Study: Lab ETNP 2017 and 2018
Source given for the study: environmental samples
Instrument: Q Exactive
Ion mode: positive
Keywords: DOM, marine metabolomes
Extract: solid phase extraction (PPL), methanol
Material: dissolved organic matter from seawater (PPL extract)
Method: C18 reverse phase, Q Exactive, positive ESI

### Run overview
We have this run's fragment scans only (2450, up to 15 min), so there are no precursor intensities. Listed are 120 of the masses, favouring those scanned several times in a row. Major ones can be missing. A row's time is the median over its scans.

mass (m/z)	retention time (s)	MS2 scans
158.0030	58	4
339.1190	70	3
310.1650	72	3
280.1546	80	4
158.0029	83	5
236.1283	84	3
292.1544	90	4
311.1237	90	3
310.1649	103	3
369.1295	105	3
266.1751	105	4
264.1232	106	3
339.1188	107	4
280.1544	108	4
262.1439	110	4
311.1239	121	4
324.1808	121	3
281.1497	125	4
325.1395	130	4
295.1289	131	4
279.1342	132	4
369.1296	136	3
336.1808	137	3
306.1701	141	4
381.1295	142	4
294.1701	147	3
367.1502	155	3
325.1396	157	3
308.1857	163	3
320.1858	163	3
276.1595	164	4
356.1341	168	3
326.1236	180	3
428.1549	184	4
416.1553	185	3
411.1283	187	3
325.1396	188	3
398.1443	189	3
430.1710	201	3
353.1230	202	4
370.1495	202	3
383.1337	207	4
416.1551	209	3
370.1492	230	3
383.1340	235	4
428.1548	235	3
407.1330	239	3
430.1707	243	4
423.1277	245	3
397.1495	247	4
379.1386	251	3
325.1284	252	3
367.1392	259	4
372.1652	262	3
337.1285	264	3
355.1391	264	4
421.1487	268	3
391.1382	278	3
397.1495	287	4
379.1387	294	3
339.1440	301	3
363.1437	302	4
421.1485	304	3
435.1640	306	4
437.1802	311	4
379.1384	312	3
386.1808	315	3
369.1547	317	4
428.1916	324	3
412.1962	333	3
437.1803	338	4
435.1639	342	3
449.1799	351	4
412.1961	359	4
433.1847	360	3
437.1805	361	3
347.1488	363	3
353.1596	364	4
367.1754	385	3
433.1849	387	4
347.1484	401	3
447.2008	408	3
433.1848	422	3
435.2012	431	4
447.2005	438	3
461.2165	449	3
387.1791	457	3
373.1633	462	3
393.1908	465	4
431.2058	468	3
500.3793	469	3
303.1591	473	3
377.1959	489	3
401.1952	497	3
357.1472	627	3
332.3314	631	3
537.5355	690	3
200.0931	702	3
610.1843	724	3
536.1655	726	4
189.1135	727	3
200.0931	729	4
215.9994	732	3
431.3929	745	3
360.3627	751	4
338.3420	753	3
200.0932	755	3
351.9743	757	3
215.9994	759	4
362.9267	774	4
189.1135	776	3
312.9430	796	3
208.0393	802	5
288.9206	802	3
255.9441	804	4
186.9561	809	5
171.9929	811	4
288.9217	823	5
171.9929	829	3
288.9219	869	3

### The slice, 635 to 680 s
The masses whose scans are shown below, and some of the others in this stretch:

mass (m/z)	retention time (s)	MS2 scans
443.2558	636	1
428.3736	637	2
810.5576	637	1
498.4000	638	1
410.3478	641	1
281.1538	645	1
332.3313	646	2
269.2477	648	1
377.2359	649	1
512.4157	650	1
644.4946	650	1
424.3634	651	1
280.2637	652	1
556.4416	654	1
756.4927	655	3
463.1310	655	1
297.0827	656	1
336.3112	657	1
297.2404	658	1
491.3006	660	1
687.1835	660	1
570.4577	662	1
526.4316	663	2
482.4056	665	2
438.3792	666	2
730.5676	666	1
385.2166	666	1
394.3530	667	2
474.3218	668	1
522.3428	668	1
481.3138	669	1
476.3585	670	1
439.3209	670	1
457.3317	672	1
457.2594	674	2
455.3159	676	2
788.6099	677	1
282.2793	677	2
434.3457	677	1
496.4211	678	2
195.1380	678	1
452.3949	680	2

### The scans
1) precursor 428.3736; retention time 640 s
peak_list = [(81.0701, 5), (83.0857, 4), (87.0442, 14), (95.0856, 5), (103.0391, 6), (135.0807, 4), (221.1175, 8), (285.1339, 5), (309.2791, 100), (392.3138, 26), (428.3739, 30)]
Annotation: C25H50NO4+; most likely C25H50NO4 as [M]+. No structure assigned. Confidence 0.75.
Assigned peaks:
- 81.0701 C6H9+
- 83.0857 C6H11+
- 87.0442 C4H7O2+
- 95.0856 C7H11+
- 103.0391 C4H7O3+
- 135.0807 C9H11O+
- 309.2791 C20H37O2+
- 428.3739 C25H50NO4+ precursor
Possible structures for C25H50NO4 [M]+ (probability):
- CCCCCCCCC=CCCCCCCCC(=O)OCC[N+](C)(CCO)CCO: 0.17
- none of these: 0.83

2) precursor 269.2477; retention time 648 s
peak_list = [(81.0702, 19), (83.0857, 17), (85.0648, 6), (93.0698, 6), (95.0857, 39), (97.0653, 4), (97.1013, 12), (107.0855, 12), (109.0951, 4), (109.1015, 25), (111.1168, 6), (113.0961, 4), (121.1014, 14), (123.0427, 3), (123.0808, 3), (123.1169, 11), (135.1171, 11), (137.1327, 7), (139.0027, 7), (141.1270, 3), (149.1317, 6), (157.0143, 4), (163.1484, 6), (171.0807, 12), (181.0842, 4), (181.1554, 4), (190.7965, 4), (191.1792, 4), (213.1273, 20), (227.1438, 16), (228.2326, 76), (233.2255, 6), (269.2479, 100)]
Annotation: The ion is C17H33O2+. Confidence 1.00.
Assigned peaks:
- 81.0702 C6H9+
- 83.0857 C6H11+
- 85.0648 C5H9O+
- 93.0698 C7H9+
- 95.0857 C7H11+
- 97.0653 C6H9O+
- 97.1013 C7H13+
- 107.0855 C8H11+
- 109.1015 C8H13+
- 111.1168 C8H15+
- 113.0961 C7H13O+
- 121.1014 C9H13+
- 123.0808 C8H11O+
- 123.1169 C9H15+
- 135.1171 C10H15+
- 137.1327 C10H17+
- 141.1270 C9H17O+
- 191.1792 C14H23+
- 269.2479 C17H33O2+ precursor

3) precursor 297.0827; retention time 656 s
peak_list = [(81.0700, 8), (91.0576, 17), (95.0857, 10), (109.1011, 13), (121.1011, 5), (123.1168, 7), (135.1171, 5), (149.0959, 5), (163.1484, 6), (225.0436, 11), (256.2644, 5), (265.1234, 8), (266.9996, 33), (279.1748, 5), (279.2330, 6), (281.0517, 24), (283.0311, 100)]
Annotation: Reads as iron adduct ion (FeC10H25O4S+). Confidence 0.68.

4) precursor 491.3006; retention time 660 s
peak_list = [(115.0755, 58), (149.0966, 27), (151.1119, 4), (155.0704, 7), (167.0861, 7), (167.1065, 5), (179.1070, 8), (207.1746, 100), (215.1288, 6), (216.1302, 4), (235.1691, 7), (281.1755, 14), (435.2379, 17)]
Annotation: Best ion formula, uncertain: C28H43O7+. Confidence 0.82.
Assigned peaks:
- 115.0755 C6H11O2+
- 149.0966 C10H13O+
- 151.1119 C10H15O+
- 155.0704 C8H11O3+
- 167.0861 C13H11+
- 167.1065 C10H15O2+
- 179.1070 C11H15O2+
- 207.1746 C14H23O+
- 215.1288 C11H19O4+
- 235.1691 C15H23O2+
- 281.1755 C16H25O4+
- 435.2379 C24H35O7+ loss of C4H8

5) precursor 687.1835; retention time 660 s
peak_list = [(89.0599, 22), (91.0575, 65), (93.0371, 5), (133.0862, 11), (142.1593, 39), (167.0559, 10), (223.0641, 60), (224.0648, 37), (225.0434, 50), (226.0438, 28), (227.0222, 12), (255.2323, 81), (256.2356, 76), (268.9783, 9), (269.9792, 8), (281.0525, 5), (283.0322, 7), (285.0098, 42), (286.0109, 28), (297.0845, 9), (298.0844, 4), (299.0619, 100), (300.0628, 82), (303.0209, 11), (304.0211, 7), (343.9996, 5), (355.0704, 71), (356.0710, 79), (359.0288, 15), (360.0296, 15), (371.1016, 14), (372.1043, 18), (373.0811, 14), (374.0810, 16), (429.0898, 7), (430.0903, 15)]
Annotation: Reads as siloxane background ion. Confidence 0.95.

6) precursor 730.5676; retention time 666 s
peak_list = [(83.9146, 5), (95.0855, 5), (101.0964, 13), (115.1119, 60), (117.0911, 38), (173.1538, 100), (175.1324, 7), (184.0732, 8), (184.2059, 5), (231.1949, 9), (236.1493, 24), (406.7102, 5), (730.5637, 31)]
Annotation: The ion is C37H80NO12+. Confidence 0.91. Class: Organooxygen compounds.
Assigned peaks:
- 95.0855 C7H11+
- 101.0964 C6H13O+
- 115.1119 C7H15O+
- 117.0911 C6H13O2+
- 173.1538 C10H21O2+
- 175.1324 C9H19O3+
- 184.2059 C12H26N+
- 231.1949 C13H27O3+
- 236.1493 C10H22NO5+
- 730.5637 C37H80NO12+ precursor

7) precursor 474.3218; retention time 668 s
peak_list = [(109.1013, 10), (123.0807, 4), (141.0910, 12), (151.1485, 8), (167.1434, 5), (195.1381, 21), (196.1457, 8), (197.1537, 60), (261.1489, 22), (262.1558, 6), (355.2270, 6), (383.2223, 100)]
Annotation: Ranked ion formulas (unconfirmed): C28H44NO5+ 0.79. Assuming C28H44NO5+: fragments: 355.2270 C23H31O3+, 261.1489 C16H21O3+, 197.1537 C12H21O2+, 195.1381 C12H19O2+, 167.1434 C11H19O+, 151.1485 C11H19+, 141.0910 C8H13O2+, 123.0807 C8H11O+, 109.1013 C8H13+.

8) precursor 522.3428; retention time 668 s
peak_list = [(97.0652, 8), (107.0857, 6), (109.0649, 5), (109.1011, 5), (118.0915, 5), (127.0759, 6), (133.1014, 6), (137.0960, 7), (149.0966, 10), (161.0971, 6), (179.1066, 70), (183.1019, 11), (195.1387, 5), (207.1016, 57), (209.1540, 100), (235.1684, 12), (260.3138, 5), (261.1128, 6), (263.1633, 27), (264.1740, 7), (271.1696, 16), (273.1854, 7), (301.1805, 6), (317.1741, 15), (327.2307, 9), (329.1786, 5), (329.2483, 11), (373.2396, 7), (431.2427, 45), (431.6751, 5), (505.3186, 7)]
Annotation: C29H48NO7+; most likely C29H44O7 as [M+NH4]+. No structure assigned. Confidence 0.95.
Assigned peaks:
- 97.0652 C6H9O+
- 107.0857 C8H11+
- 109.0649 C7H9O+
- 109.1011 C8H13+
- 127.0759 C7H11O2+
- 133.1014 C10H13+
- 137.0960 C9H13O+
- 149.0966 C10H13O+
- 161.0971 C11H13O+
- 179.1066 C11H15O2+
- 183.1019 C10H15O3+
- 195.1387 C12H19O2+
- 207.1016 C12H15O3+
- 209.1540 C13H21O2+
- 261.1128 C15H17O4+
- 264.1740 C19H22N+
- 271.1696 C18H23O2+
- 273.1854 C18H25O2+
- 301.1805 C19H25O3+
- 317.1741 C19H25O4+
- 329.2483 C22H33O2+

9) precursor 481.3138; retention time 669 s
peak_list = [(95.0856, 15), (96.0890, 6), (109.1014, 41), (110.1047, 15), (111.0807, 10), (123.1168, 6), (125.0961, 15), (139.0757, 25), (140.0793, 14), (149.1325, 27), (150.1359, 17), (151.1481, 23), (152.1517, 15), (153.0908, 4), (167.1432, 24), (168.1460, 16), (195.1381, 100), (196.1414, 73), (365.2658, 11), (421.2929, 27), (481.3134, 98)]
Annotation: C25H46NaO7+; most likely C25H46O7 as [M+Na]+. No structure assigned. Confidence 0.92.
Assigned peaks:
- 95.0856 C7H11+
- 109.1014 C8H13+
- 111.0807 C7H11O+
- 123.1168 C9H15+
- 125.0961 C8H13O+
- 139.0757 C8H11O2+
- 149.1325 C11H17+
- 151.1481 C11H19+
- 153.0908 C9H13O2+
- 167.1432 C11H19O+
- 195.1381 C12H19O2+
- 365.2658 C20H38NaO4+
- 421.2929 C23H42NaO5+ loss of C2H4O2
- 481.3134 C25H46NaO7+ precursor

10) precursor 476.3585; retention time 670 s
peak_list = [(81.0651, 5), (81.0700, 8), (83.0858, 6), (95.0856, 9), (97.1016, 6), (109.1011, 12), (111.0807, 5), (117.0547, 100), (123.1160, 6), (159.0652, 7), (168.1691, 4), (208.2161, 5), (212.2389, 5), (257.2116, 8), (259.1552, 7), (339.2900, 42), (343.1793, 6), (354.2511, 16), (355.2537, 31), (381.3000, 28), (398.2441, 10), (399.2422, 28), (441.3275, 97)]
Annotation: Comes out with scan 9, and together they fit one molecule, C25H46O7, as [M+Na]+ there and [M+NH4]+ here. That would make the ion C25H50NO7+.

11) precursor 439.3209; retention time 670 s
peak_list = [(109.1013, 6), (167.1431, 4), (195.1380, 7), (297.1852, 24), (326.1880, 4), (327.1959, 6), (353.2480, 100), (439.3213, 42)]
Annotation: The ion is C29H43O3+. Confidence 0.97.
Assigned peaks:
- 109.1013 C8H13+
- 167.1431 C11H19O+
- 195.1380 C12H19O2+
- 297.1852 C20H25O2+
- 327.1959 C21H27O3+
- 353.2480 C24H33O2+ loss of C5H10O
- 439.3213 C29H43O3+ precursor

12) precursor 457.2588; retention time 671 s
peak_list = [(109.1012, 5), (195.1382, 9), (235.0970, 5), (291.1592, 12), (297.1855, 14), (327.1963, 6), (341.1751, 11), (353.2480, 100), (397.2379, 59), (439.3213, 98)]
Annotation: Mass differences fit C2H4O2 to 397.2379. By mass alone: 109.1012 C8H13+.

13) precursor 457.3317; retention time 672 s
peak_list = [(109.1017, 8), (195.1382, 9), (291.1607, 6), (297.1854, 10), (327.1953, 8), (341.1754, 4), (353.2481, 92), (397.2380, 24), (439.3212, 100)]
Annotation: The ion is C29H45O4+. Confidence 0.99.
Assigned peaks:
- 109.1017 C8H13+
- 195.1382 C12H19O2+
- 297.1854 C20H25O2+
- 327.1953 C21H27O3+
- 353.2481 C24H33O2+
- 439.3212 C29H43O3+ loss of H2O

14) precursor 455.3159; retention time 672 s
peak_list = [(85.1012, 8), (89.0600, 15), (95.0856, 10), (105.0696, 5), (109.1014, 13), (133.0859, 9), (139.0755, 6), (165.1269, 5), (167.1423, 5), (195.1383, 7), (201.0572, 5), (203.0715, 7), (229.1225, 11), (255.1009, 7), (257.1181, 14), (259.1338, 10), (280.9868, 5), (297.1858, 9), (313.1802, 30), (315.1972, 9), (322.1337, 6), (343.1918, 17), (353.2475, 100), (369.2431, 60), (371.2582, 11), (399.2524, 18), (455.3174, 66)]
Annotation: Best ion formula, uncertain: C29H43O4+. Confidence 0.87.
Assigned peaks:
- 85.1012 C6H13+
- 95.0856 C7H11+
- 105.0696 C8H9+
- 109.1014 C8H13+
- 139.0755 C8H11O2+
- 165.1269 C11H17O+
- 167.1423 C11H19O+
- 195.1383 C12H19O2+
- 229.1225 C15H17O2+
- 255.1009 C16H15O3+
- 257.1181 C16H17O3+
- 259.1338 C16H19O3+
- 297.1858 C20H25O2+
- 313.1802 C20H25O3+
- 343.1918 C21H27O4+
- 353.2475 C24H33O2+
- 369.2431 C24H33O3+ loss of C5H10O
- 371.2582 C24H35O3+ loss of C5H8O
- 399.2524 C25H35O4+ loss of C4H8
- 455.3174 C29H43O4+ precursor

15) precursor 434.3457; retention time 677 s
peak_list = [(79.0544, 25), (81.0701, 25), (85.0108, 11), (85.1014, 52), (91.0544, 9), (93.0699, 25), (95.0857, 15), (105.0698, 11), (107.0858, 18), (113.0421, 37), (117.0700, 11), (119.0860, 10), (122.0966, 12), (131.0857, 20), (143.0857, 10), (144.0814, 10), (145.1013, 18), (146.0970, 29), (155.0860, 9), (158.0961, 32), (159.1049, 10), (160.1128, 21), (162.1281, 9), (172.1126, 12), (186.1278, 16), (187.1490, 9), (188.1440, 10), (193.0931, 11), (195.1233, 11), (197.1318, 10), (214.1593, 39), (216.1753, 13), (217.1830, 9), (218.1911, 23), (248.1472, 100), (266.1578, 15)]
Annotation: C27H48NOS+ fits the precursor's mass; [M+H]+ of C27H47NOS. Structure not assigned.
Assigned peaks:
- 79.0544 C6H7+
- 81.0701 C6H9+
- 85.0108 C4H5S+
- 85.1014 C6H13+
- 91.0544 C7H7+
- 93.0699 C7H9+
- 95.0857 C7H11+
- 105.0698 C8H9+
- 107.0858 C8H11+
- 113.0421 C6H9S+
- 117.0700 C9H9+
- 119.0860 C9H11+
- 122.0966 C8H12N+
- 131.0857 C10H11+
- 143.0857 C11H11+
- 144.0814 C10H10N+
- 145.1013 C11H13+
- 146.0970 C10H12N+
- 155.0860 C12H11+
- 158.0961 C11H12N+
- 160.1128 C11H14N+
- 162.1281 C11H16N+
- 172.1126 C12H14N+
- 186.1278 C13H16N+
- 187.1490 C14H19+
- 188.1440 C13H18N+
- 193.0931 C11H15NS+•
- 197.1318 C15H17+
- 214.1593 C15H20N+
- 216.1753 C15H22N+
- 218.1911 C15H24N+
- 248.1472 C15H22NS+
- 266.1578 C15H24NOS+

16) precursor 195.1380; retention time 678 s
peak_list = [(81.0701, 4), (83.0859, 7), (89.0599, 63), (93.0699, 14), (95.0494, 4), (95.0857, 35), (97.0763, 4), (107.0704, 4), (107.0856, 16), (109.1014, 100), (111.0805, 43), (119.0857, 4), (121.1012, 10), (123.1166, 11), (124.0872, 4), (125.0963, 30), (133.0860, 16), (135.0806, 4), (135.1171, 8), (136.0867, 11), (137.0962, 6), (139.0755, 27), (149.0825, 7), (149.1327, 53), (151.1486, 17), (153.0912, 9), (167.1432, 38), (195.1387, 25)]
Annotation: The ion is C12H19O2+. Confidence 1.00.
Assigned peaks:
- 81.0701 C6H9+
- 83.0859 C6H11+
- 93.0699 C7H9+
- 95.0494 C6H7O+
- 95.0857 C7H11+
- 107.0856 C8H11+ loss of C4H8O2
- 109.1014 C8H13+ loss of C4H6O2
- 111.0805 C7H11O+ loss of C5H8O
- 119.0857 C9H11+ loss of C3H8O2
- 121.1012 C9H13+ loss of C3H6O2
- 123.1166 C9H15+ loss of C3H4O2
- 125.0963 C8H13O+ loss of C4H6O
- 135.0806 C9H11O+ loss of C3H8O
- 135.1171 C10H15+ loss of C2H4O2
- 137.0962 C9H13O+ loss of C3H6O
- 139.0755 C8H11O2+ loss of C4H8
- 149.1327 C11H17+ loss of CH2O2
- 151.1486 C11H19+ loss of CO2
- 153.0912 C9H13O2+ loss of C3H6
- 167.1432 C11H19O+ loss of CO
- 195.1387 C12H19O2+ precursor

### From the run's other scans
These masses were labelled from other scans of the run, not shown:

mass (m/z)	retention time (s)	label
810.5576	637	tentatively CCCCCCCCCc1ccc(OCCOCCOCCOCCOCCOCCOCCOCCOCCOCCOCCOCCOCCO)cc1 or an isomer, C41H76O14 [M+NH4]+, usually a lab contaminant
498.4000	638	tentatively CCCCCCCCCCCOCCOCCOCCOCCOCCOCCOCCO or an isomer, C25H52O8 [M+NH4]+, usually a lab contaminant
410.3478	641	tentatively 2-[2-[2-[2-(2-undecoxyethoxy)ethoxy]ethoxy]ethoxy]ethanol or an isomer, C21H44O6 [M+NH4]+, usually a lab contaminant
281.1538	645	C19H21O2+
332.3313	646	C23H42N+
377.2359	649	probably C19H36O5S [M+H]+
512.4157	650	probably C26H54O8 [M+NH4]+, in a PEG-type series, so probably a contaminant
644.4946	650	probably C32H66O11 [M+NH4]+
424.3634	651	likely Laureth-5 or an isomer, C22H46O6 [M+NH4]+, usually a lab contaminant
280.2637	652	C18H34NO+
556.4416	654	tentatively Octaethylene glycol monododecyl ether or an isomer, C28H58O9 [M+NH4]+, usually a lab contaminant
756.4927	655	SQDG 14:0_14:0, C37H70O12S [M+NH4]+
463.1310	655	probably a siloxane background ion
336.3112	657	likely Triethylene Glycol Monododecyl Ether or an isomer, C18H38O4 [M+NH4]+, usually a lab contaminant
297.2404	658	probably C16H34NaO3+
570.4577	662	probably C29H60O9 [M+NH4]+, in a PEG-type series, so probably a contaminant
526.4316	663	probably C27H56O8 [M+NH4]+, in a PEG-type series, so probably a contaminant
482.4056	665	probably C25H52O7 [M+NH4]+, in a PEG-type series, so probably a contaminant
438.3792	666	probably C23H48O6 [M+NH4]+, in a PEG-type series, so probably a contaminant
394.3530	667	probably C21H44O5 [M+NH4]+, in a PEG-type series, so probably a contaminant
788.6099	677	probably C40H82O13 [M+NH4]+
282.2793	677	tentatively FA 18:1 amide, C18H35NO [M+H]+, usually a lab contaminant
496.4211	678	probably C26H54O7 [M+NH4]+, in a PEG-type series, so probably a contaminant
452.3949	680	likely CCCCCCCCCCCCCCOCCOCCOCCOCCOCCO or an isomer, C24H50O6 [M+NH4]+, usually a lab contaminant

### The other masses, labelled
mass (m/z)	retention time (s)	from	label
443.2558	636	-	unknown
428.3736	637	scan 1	probably C25H50NO4 [M]+
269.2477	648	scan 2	C17H33O2+
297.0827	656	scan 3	probably an iron adduct ion
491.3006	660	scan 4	tentatively C28H43O7+
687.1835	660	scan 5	probably a siloxane background ion
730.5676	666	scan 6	C37H80NO12+
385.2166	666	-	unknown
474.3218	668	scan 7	unknown
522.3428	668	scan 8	probably C29H44O7 [M+NH4]+
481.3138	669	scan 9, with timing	probably [M+Na]+ of the molecule that gives 476.3585 (C25H46O7)
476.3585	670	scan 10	probably C25H46O7 [M+NH4]+
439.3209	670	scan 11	C29H43O3+
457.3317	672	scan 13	C29H45O4+
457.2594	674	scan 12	unknown
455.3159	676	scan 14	tentatively C29H43O4+
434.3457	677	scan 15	probably C27H47NOS [M+H]+
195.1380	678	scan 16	C12H19O2+

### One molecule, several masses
- At 670 s, 2 masses probably come from one molecule, C25H46O7: 476.3585 [M+NH4]+ and 481.3138 [M+Na]+.